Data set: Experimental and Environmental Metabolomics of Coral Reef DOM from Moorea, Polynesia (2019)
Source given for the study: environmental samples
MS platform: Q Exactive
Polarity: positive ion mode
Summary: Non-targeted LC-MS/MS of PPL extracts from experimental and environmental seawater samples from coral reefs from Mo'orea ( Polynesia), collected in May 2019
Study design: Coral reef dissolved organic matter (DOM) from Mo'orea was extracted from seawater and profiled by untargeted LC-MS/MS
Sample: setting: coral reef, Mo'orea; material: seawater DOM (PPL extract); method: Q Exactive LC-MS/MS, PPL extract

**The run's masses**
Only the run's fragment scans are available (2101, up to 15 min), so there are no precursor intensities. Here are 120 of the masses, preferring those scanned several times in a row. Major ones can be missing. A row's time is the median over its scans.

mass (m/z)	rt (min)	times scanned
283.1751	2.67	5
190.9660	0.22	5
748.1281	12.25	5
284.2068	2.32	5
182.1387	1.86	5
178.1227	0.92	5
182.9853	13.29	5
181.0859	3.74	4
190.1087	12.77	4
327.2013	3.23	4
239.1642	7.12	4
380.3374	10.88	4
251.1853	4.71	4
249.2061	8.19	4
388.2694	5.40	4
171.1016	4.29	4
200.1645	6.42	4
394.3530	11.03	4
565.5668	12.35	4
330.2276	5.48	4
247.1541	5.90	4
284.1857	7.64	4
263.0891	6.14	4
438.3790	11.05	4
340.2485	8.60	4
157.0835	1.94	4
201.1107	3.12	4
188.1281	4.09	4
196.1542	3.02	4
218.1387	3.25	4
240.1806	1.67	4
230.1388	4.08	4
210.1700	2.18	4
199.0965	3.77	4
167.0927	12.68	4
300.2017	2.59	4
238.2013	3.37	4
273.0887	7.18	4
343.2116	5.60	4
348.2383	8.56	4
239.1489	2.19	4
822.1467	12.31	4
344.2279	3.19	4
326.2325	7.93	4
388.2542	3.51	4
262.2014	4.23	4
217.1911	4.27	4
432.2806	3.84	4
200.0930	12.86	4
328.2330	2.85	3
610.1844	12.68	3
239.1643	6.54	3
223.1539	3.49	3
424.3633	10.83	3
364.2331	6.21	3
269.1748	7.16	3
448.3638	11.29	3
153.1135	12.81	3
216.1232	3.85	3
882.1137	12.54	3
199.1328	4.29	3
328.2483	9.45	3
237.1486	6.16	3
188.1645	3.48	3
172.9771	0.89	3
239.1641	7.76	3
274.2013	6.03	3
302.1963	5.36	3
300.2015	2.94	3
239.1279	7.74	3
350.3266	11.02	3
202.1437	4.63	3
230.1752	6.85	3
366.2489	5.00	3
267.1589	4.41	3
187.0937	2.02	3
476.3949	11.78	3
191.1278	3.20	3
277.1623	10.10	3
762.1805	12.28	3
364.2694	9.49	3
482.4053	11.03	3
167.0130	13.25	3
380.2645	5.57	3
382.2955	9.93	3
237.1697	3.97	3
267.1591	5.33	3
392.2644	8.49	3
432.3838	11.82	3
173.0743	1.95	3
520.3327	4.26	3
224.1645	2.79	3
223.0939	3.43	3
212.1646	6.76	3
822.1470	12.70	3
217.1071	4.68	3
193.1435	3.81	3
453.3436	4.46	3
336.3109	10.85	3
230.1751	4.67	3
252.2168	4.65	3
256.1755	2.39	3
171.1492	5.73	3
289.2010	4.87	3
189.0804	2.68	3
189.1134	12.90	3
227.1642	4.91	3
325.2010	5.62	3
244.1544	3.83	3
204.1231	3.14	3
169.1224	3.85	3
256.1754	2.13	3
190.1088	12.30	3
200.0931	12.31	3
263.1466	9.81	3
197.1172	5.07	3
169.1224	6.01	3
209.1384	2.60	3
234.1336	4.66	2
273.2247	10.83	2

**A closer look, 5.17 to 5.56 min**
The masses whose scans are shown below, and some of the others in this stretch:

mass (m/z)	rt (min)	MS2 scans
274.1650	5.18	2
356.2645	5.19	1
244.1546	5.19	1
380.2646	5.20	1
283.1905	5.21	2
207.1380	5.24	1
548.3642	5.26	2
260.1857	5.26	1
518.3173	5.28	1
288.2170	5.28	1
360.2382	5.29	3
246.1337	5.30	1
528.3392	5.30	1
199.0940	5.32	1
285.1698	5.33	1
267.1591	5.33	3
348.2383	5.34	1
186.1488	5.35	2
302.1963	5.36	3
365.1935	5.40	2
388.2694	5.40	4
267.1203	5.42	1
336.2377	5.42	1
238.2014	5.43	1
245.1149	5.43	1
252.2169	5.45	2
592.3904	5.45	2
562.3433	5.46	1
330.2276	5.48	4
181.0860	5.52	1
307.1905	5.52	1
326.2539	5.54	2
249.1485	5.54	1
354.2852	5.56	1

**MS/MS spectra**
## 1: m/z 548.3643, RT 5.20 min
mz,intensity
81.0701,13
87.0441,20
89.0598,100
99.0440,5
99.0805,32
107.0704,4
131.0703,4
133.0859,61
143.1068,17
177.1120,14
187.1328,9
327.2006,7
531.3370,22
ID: Likely formula C24H50O12 ([M+NH4]+, ion C24H54NO12+). (p = 0.99).
Annotated peaks:
  531.3370 = C24H51O12+ loss of NH3
  327.2006 = C14H31O8+
  187.1328 = C10H19O3+
  177.1120 = C8H17O4+
  143.1068 = C8H15O2+
  133.0859 = C6H13O3+
  99.0805 = C6H11O+
  99.0440 = C5H7O2+
  89.0598 = C4H9O2+
  87.0441 = C4H7O2+
  81.0701 = C6H9+

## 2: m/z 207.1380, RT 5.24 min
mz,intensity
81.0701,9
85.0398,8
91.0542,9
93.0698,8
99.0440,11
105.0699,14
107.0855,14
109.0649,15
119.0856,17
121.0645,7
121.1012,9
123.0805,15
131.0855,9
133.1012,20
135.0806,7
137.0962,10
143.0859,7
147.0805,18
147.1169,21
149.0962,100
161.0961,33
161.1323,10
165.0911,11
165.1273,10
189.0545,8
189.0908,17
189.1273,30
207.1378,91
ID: The ion is C13H19O2+. (p = 1.00).
Annotated peaks:
  207.1378 = precursor
  189.1273 = C13H17O+ loss of H2O
  165.1273 = C11H17O+ loss of C2H2O
  165.0911 = C10H13O2+ loss of C3H6
  161.1323 = C12H17+ loss of CH2O2
  161.0961 = C11H13O+ loss of C2H6O
  149.0962 = C10H13O+ loss of C3H6O
  147.1169 = C11H15+ loss of C2H4O2
  147.0805 = C10H11O+ loss of C3H8O
  143.0859 = C11H11+
  137.0962 = C9H13O+ loss of C4H6O
  135.0806 = C9H11O+ loss of C4H8O
  133.1012 = C10H13+ loss of C3H6O2
  131.0855 = C10H11+ loss of C3H8O2
  123.0805 = C8H11O+ loss of C5H8O
  121.0645 = C8H9O+ loss of C5H10O
  119.0856 = C9H11+ loss of C4H8O2
  109.0649 = C7H9O+ loss of C6H10O
  107.0855 = C8H11+
  105.0699 = C8H9+
  99.0440 = C5H7O2+
  93.0698 = C7H9+
  91.0542 = C7H7+
  81.0701 = C6H9+

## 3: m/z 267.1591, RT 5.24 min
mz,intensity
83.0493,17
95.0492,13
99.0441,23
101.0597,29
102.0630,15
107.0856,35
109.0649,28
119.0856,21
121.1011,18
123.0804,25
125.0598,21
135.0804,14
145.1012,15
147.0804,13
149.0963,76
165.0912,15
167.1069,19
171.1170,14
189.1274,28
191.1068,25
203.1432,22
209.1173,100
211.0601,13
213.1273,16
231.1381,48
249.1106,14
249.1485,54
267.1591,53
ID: The ion is C15H23O4+. (p = 1.00).
Annotated peaks:
  267.1591 = precursor
  249.1485 = C15H21O3+ loss of H2O
  231.1381 = C15H19O2+ loss of 2 H2O
  213.1273 = C15H17O+ loss of 3 H2O
  209.1173 = C12H17O3+ loss of C3H6O
  203.1432 = C14H19O+ loss of CH2O2 + H2O
  191.1068 = C12H15O2+ loss of C3H8O2
  189.1274 = C13H17O+ loss of C2H6O3
  171.1170 = C13H15+
  167.1069 = C10H15O2+
  165.0912 = C10H13O2+
  149.0963 = C10H13O+
  147.0804 = C10H11O+
  145.1012 = C11H13+
  135.0804 = C9H11O+
  125.0598 = C7H9O2+
  123.0804 = C8H11O+
  119.0856 = C9H11+
  109.0649 = C7H9O+
  107.0856 = C8H11+
  101.0597 = C5H9O2+
  99.0441 = C5H7O2+
  95.0492 = C6H7O+
  83.0493 = C5H7O+

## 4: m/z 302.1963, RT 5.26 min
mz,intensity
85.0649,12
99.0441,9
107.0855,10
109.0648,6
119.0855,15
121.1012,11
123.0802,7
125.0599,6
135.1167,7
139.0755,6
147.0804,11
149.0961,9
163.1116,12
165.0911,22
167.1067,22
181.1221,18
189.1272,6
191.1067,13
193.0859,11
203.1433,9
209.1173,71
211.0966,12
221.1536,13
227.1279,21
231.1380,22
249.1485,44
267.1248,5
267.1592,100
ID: The ion is C15H28NO5+. (p = 1.00).
Annotated peaks:
  267.1592 = C15H23O4+ loss of H2O + NH3
  249.1485 = C15H21O3+ loss of 2 H2O + NH3
  231.1380 = C15H19O2+
  227.1279 = C12H19O4+ loss of C3H9NO
  221.1536 = C14H21O2+
  209.1173 = C12H17O3+
  203.1433 = C14H19O+
  191.1067 = C12H15O2+
  189.1272 = C13H17O+
  181.1221 = C11H17O2+
  167.1067 = C10H15O2+
  165.0911 = C10H13O2+
  163.1116 = C11H15O+
  149.0961 = C10H13O+
  147.0804 = C10H11O+
  139.0755 = C8H11O2+
  135.1167 = C10H15+
  125.0599 = C7H9O2+
  123.0802 = C8H11O+
  119.0855 = C9H11+
  109.0648 = C7H9O+
  107.0855 = C8H11+
  99.0441 = C5H7O2+
  85.0649 = C5H9O+

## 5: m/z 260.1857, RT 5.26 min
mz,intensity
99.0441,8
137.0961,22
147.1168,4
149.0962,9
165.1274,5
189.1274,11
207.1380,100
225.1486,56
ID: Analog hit: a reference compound | CC(C)(O)C1CC=C(CCO)C(O)C1 | [M+NH4]+ | delta +42.0106 | +C2H2O. That gives C13H22O4 ([M+NH4]+). Treat the relationship as a lead only.
Annotated peaks:
  225.1486 = C13H21O3+ loss of H2O + NH3
  207.1380 = C13H19O2+ loss of 2 H2O + NH3
  189.1274 = C13H17O+
  165.1274 = C11H17O+
  149.0962 = C10H13O+
  147.1168 = C11H15+
  137.0961 = C9H13O+

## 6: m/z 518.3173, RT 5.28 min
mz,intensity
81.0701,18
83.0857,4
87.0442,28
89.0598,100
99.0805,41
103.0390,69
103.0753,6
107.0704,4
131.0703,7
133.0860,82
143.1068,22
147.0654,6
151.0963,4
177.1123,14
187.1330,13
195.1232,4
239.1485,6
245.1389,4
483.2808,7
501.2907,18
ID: Likely formula C22H44O12 ([M+NH4]+, ion C22H48NO12+). (p = 1.00).
Annotated peaks:
  501.2907 = C22H45O12+ loss of NH3
  483.2808 = C22H43O11+ loss of H2O + NH3
  239.1485 = C10H23O6+
  195.1232 = C8H19O5+
  187.1330 = C10H19O3+
  177.1123 = C8H17O4+
  151.0963 = C6H15O4+
  147.0654 = C6H11O4+
  143.1068 = C8H15O2+
  133.0860 = C6H13O3+
  131.0703 = C6H11O3+
  103.0753 = C5H11O2+
  103.0390 = C4H7O3+
  99.0805 = C6H11O+
  89.0598 = C4H9O2+
  87.0442 = C4H7O2+
  81.0701 = C6H9+

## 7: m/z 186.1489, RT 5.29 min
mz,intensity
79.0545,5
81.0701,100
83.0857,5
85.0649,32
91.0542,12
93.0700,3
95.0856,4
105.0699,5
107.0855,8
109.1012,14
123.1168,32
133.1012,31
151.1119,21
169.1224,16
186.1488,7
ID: The ion is C10H20NO2+. (p = 1.00).
Annotated peaks:
  186.1488 = precursor
  169.1224 = C10H17O2+ loss of NH3
  151.1119 = C10H15O+ loss of H2O + NH3
  133.1012 = C10H13+ loss of 2 H2O + NH3
  123.1168 = C9H15+ loss of CH5NO2
  109.1012 = C8H13+ loss of C2H7NO2
  107.0855 = C8H11+
  105.0699 = C8H9+
  91.0542 = C7H7+
  85.0649 = C5H9O+
  83.0857 = C6H11+
  81.0701 = C6H9+
  79.0545 = C6H7+

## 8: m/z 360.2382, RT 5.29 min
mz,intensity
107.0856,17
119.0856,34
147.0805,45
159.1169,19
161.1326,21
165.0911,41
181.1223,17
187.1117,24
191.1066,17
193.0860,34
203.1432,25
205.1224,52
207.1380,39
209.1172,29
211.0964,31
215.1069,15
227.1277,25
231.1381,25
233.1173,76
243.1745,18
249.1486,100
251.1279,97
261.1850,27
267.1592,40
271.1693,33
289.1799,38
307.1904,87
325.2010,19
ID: Likely formula C18H30O6 ([M+NH4]+, ion C18H34NO6+). (p = 0.91).
Annotated peaks:
  325.2010 = C18H29O5+ loss of H2O + NH3
  307.1904 = C18H27O4+ loss of 2 H2O + NH3
  289.1799 = C18H25O3+
  271.1693 = C18H23O2+
  267.1592 = C15H23O4+
  261.1850 = C17H25O2+
  249.1486 = C15H21O3+
  243.1745 = C17H23O+
  231.1381 = C15H19O2+
  227.1277 = C12H19O4+
  193.0860 = C11H13O3+
  191.1066 = C12H15O2+
  187.1117 = C13H15O+
  181.1223 = C11H17O2+
  165.0911 = C10H13O2+
  161.1326 = C12H17+
  159.1169 = C12H15+
  147.0805 = C10H11O+
  119.0856 = C9H11+
  107.0856 = C8H11+

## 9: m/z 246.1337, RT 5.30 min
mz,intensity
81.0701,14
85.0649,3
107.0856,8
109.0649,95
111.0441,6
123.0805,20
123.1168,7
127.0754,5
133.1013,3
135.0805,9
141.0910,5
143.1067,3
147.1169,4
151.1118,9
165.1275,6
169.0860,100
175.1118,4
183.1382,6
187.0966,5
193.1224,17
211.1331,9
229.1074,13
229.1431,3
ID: Likely formula C11H16O5 ([M+NH4]+, ion C11H20NO5+). (p = 0.99).
Annotated peaks:
  229.1074 = C11H17O5+ loss of NH3
  187.0966 = C9H15O4+ loss of C2H5NO
  169.0860 = C9H13O3+ loss of C2H7NO2
  151.1118 = C10H15O+ loss of CH5NO4
  141.0910 = C8H13O2+
  135.0805 = C9H11O+
  127.0754 = C7H11O2+
  123.1168 = C9H15+
  123.0805 = C8H11O+
  111.0441 = C6H7O2+
  109.0649 = C7H9O+
  107.0856 = C8H11+
  81.0701 = C6H9+

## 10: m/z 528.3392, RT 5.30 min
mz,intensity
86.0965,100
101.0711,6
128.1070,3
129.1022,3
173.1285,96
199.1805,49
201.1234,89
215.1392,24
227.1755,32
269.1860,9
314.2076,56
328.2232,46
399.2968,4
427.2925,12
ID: Likely formula C25H45N5O7 ([M+H]+, ion C25H46N5O7+). (p = 0.97). Class: Carboxylic acids and derivatives.
Annotated peaks:
  427.2925 = C21H39N4O5+
  399.2968 = C20H39N4O4+
  328.2232 = C16H30N3O4+
  314.2076 = C15H28N3O4+
  269.1860 = C14H25N2O3+
  227.1755 = C12H23N2O2+
  215.1392 = C10H19N2O3+
  201.1234 = C9H17N2O3+
  199.1805 = C11H23N2O+
  173.1285 = C8H17N2O2+
  101.0711 = C4H9N2O+
  86.0965 = C5H12N+

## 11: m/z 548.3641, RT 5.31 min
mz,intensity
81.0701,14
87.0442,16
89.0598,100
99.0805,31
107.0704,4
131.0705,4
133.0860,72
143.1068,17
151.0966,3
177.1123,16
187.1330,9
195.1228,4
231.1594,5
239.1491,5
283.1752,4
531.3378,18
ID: Likely formula C24H50O12 ([M+NH4]+, ion C24H54NO12+). (p = 0.99). Class: Organooxygen compounds.
Annotated peaks:
  531.3378 = C24H51O12+ loss of NH3
  239.1491 = C10H23O6+
  231.1594 = C12H23O4+
  195.1228 = C8H19O5+
  187.1330 = C10H19O3+
  177.1123 = C8H17O4+
  143.1068 = C8H15O2+
  133.0860 = C6H13O3+
  131.0705 = C6H11O3+
  99.0805 = C6H11O+
  89.0598 = C4H9O2+
  87.0442 = C4H7O2+
  81.0701 = C6H9+

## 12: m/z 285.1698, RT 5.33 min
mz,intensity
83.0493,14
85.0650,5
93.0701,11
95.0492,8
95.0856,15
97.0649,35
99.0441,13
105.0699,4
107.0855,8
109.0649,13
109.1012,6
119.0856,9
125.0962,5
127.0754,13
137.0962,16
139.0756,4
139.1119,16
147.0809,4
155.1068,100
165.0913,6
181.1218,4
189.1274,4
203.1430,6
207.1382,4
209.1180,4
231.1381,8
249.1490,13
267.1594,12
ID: The ion is C15H25O5+. (p = 1.00).
Annotated peaks:
  267.1594 = C15H23O4+ loss of H2O
  249.1490 = C15H21O3+ loss of 2 H2O
  231.1381 = C15H19O2+ loss of 3 H2O
  209.1180 = C12H17O3+ loss of C3H8O2
  203.1430 = C14H19O+
  165.0913 = C10H13O2+
  155.1068 = C9H15O2+
  139.1119 = C9H15O+
  137.0962 = C9H13O+
  127.0754 = C7H11O2+
  125.0962 = C8H13O+
  119.0856 = C9H11+
  109.1012 = C8H13+
  109.0649 = C7H9O+
  107.0855 = C8H11+
  99.0441 = C5H7O2+
  97.0649 = C6H9O+
  95.0856 = C7H11+
  95.0492 = C6H7O+
  93.0701 = C7H9+
  85.0650 = C5H9O+
  83.0493 = C5H7O+

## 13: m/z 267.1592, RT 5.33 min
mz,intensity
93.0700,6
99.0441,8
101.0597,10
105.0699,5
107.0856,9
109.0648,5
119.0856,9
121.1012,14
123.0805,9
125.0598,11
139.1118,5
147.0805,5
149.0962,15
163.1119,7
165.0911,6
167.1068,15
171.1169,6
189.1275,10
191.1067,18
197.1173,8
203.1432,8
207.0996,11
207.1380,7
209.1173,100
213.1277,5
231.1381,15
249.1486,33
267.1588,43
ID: The ion is C15H23O4+. (p = 1.00).
Annotated peaks:
  267.1588 = precursor
  249.1486 = C15H21O3+ loss of H2O
  231.1381 = C15H19O2+ loss of 2 H2O
  213.1277 = C15H17O+ loss of 3 H2O
  209.1173 = C12H17O3+ loss of C3H6O
  207.1380 = C13H19O2+ loss of C2H4O2
  203.1432 = C14H19O+ loss of CH2O2 + H2O
  197.1173 = C11H17O3+ loss of C4H6O
  191.1067 = C12H15O2+ loss of C3H8O2
  189.1275 = C13H17O+ loss of C2H6O3
  171.1169 = C13H15+
  167.1068 = C10H15O2+
  165.0911 = C10H13O2+
  163.1119 = C11H15O+
  149.0962 = C10H13O+
  147.0805 = C10H11O+
  139.1118 = C9H15O+
  125.0598 = C7H9O2+
  123.0805 = C8H11O+
  119.0856 = C9H11+
  109.0648 = C7H9O+
  107.0856 = C8H11+
  105.0699 = C8H9+
  101.0597 = C5H9O2+
  99.0441 = C5H7O2+
  93.0700 = C7H9+

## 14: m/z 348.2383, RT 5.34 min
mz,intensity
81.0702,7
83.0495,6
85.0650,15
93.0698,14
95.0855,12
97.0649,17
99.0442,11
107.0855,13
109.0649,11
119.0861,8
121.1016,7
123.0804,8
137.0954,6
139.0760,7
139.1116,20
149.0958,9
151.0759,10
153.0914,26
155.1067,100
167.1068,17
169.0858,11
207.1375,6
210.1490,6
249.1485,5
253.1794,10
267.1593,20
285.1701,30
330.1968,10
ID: Likely formula C17H30O6 ([M+NH4]+, ion C17H34NO6+). (p = 0.87).
Annotated peaks:
  285.1701 = C15H25O5+
  267.1593 = C15H23O4+
  253.1794 = C15H25O3+
  249.1485 = C15H21O3+
  169.0858 = C9H13O3+
  167.1068 = C10H15O2+
  155.1067 = C9H15O2+
  153.0914 = C9H13O2+
  151.0759 = C9H11O2+
  149.0958 = C10H13O+
  139.1116 = C9H15O+
  139.0760 = C8H11O2+
  137.0954 = C9H13O+
  123.0804 = C8H11O+
  119.0861 = C9H11+
  109.0649 = C7H9O+
  107.0855 = C8H11+
  99.0442 = C5H7O2+
  97.0649 = C6H9O+
  95.0855 = C7H11+
  93.0698 = C7H9+
  85.0650 = C5H9O+
  83.0495 = C5H7O+
  81.0702 = C6H9+

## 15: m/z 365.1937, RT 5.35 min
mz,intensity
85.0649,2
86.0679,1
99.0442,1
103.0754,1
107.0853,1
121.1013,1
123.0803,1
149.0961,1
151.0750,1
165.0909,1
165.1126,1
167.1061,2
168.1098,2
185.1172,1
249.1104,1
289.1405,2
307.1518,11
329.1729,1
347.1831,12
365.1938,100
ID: Likely formula C18H30O6 ([M+Na]+, ion C18H30NaO6+). (p = 0.94).
Ranked candidates for C18H30O6 [M+Na]+:
  2,3-Dinor-TXB2 (LMFA03030003), CCCCCC(O)C=CC1OC(O)CC(O)C1CC=CCC(=O)O 0.06
  2,3-Dinor-6-keto-prostaglandin F1 a, CCCCCC(O)C=CC1C(O)CC(O)C1CC(=O)CCC(=O)O 0.05
  not listed 0.89
Annotated peaks:
  365.1938 = precursor
  347.1831 = C18H28NaO5+ loss of H2O
  307.1518 = C15H24NaO5+ loss of C3H6O
  289.1405 = C15H22NaO4+ loss of C3H8O2
  249.1104 = C12H18NaO4+
  185.1172 = C10H17O3+
  167.1061 = C10H15O2+
  165.1126 = C7H17O4+
  165.0909 = C10H13O2+
  151.0750 = C9H11O2+
  149.0961 = C10H13O+
  123.0803 = C8H11O+
  107.0853 = C8H11+
  103.0754 = C5H11O2+
  99.0442 = C5H7O2+
  85.0649 = C5H9O+

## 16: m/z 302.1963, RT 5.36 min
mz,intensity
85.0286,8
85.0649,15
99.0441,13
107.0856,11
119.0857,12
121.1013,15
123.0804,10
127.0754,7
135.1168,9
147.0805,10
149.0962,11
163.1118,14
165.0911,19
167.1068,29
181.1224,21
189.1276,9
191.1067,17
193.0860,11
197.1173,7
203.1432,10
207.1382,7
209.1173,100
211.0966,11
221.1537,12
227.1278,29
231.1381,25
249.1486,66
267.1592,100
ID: Likely formula C15H24O5 ([M+NH4]+, ion C15H28NO5+). (p = 0.95).
Annotated peaks:
  267.1592 = C15H23O4+ loss of H2O + NH3
  249.1486 = C15H21O3+ loss of 2 H2O + NH3
  231.1381 = C15H19O2+
  227.1278 = C12H19O4+ loss of C3H9NO
  221.1537 = C14H21O2+
  209.1173 = C12H17O3+
  207.1382 = C13H19O2+
  203.1432 = C14H19O+
  197.1173 = C11H17O3+
  191.1067 = C12H15O2+
  189.1276 = C13H17O+
  181.1224 = C11H17O2+
  167.1068 = C10H15O2+
  165.0911 = C10H13O2+
  163.1118 = C11H15O+
  149.0962 = C10H13O+
  147.0805 = C10H11O+
  135.1168 = C10H15+
  127.0754 = C7H11O2+
  123.0804 = C8H11O+
  119.0857 = C9H11+
  107.0856 = C8H11+
  99.0441 = C5H7O2+
  85.0649 = C5H9O+
  85.0286 = C4H5O2+

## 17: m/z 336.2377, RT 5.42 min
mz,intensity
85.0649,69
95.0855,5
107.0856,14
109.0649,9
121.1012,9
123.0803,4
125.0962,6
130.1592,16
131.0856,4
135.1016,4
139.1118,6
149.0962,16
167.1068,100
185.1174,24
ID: Likely formula C16H30O6 ([M+NH4]+, ion C16H34NO6+). (p = 0.94).
Annotated peaks:
  167.1068 = C10H15O2+
  149.0962 = C10H13O+
  139.1118 = C9H15O+
  131.0856 = C10H11+
  125.0962 = C8H13O+
  123.0803 = C8H11O+
  109.0649 = C7H9O+
  107.0856 = C8H11+
  95.0855 = C7H11+
  85.0649 = C5H9O+

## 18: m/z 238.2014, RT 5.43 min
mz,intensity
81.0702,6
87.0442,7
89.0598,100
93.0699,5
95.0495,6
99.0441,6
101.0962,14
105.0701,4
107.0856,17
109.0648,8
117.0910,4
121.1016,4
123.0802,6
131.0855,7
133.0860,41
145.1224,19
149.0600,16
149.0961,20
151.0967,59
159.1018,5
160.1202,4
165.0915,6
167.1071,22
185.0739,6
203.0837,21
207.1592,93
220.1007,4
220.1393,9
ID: Likely formula C11H24O4 ([M+NH4]+, ion C11H28NO4+). (p = 0.91). Class: Organooxygen compounds.
Ranked candidates for C11H24O4 [M+NH4]+:
  2-[2-(2-pentoxyethoxy)ethoxy]ethanol, CCCCCOCCOCCOCCO 0.10
  not listed 0.90
Annotated peaks:
  207.1592 = C10H23O4+ loss of CH5N
  151.0967 = C6H15O4+ loss of C5H13N
  145.1224 = C8H17O2+
  123.0802 = C8H11O+
  117.0910 = C6H13O2+
  109.0648 = C7H9O+
  107.0856 = C8H11+
  105.0701 = C8H9+
  101.0962 = C6H13O+
  99.0441 = C5H7O2+
  95.0495 = C6H7O+
  93.0699 = C7H9+
  89.0598 = C4H9O2+
  87.0442 = C4H7O2+
  81.0702 = C6H9+

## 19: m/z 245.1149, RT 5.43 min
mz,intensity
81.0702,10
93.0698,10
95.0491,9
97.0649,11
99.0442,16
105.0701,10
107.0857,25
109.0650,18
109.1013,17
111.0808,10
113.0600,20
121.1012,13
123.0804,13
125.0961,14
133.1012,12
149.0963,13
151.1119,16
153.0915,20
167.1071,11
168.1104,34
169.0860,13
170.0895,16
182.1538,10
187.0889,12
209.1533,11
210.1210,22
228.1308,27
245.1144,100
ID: The ion is C13H18NaO3+. This ion alone may not settle the call. (p = 0.97).
Annotated peaks:
  245.1144 = precursor
  169.0860 = C9H13O3+ loss of C4H5Na
  167.1071 = C10H15O2+ loss of C3H3NaO
  153.0915 = C9H13O2+ loss of C4H5NaO
  151.1119 = C10H15O+ loss of C3H3NaO2
  149.0963 = C10H13O+ loss of C3H5NaO2
  133.1012 = C10H13+
  125.0961 = C8H13O+
  123.0804 = C8H11O+
  113.0600 = C6H9O2+
  111.0808 = C7H11O+
  109.1013 = C8H13+
  109.0650 = C7H9O+
  107.0857 = C8H11+
  105.0701 = C8H9+
  99.0442 = C5H7O2+
  97.0649 = C6H9O+
  95.0491 = C6H7O+
  93.0698 = C7H9+
  81.0702 = C6H9+

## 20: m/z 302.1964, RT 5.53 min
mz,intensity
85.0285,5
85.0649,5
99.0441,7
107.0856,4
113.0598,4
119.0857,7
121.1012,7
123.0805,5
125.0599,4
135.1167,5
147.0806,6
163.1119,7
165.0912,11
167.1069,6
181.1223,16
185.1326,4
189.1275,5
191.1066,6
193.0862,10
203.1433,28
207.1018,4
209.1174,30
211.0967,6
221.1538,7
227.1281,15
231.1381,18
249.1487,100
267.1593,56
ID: The ion is C15H28NO5+. (p = 1.00).
Annotated peaks:
  267.1593 = C15H23O4+ loss of H2O + NH3
  249.1487 = C15H21O3+ loss of 2 H2O + NH3
  231.1381 = C15H19O2+
  227.1281 = C12H19O4+ loss of C3H9NO
  221.1538 = C14H21O2+
  209.1174 = C12H17O3+
  203.1433 = C14H19O+
  191.1066 = C12H15O2+
  189.1275 = C13H17O+
  185.1326 = C14H17+
  181.1223 = C11H17O2+
  167.1069 = C10H15O2+
  165.0912 = C10H13O2+
  163.1119 = C11H15O+
  147.0806 = C10H11O+
  135.1167 = C10H15+
  123.0805 = C8H11O+
  119.0857 = C9H11+
  113.0598 = C6H9O2+
  99.0441 = C5H7O2+
  85.0649 = C5H9O+
  85.0285 = C4H5O2+

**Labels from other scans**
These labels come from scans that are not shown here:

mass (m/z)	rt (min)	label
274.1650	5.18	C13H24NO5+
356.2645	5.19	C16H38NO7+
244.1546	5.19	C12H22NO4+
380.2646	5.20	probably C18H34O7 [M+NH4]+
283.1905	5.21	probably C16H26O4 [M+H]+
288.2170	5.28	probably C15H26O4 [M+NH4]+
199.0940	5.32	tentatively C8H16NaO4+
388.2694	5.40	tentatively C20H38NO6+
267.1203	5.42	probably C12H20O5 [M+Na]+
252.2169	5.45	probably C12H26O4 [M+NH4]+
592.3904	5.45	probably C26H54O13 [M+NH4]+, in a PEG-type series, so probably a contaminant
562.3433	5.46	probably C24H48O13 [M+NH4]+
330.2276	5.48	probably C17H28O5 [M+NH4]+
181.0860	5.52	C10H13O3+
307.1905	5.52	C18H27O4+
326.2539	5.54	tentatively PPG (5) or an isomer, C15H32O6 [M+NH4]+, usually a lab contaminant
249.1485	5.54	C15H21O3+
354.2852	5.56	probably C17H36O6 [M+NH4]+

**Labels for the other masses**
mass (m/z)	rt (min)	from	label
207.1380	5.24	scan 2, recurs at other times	C13H19O2+ (perhaps background, or a peak's tail)
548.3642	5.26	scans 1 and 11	probably C24H50O12 [M+NH4]+, in a PEG-type series, so probably a contaminant
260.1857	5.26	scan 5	probably C13H22O4 [M+NH4]+
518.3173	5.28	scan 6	probably C22H44O12 [M+NH4]+
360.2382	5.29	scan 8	probably C18H30O6 [M+NH4]+
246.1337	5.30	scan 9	probably C11H16O5 [M+NH4]+
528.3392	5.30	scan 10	probably C25H45N5O7 [M+H]+
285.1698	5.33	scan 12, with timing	probably [M+H]+ of the molecule that gives 302.1963 (C15H24O5)
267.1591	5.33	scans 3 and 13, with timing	probably [M+H-H2O]+ of the molecule that gives 302.1963 (C15H24O5)
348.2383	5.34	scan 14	probably C17H30O6 [M+NH4]+
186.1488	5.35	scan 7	C10H20NO2+
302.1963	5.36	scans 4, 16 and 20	probably C15H24O5 [M+NH4]+
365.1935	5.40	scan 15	probably C18H30O6 [M+Na]+
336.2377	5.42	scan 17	probably C16H30O6 [M+NH4]+
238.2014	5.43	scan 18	probably C11H24O4 [M+NH4]+
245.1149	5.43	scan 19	probably C13H18NaO3+

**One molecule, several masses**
- At 5.36 min, 3 masses probably come from one molecule, C15H24O5: 302.1963 [M+NH4]+, 285.1698 [M+H]+ and 267.1591 [M+H-H2O]+.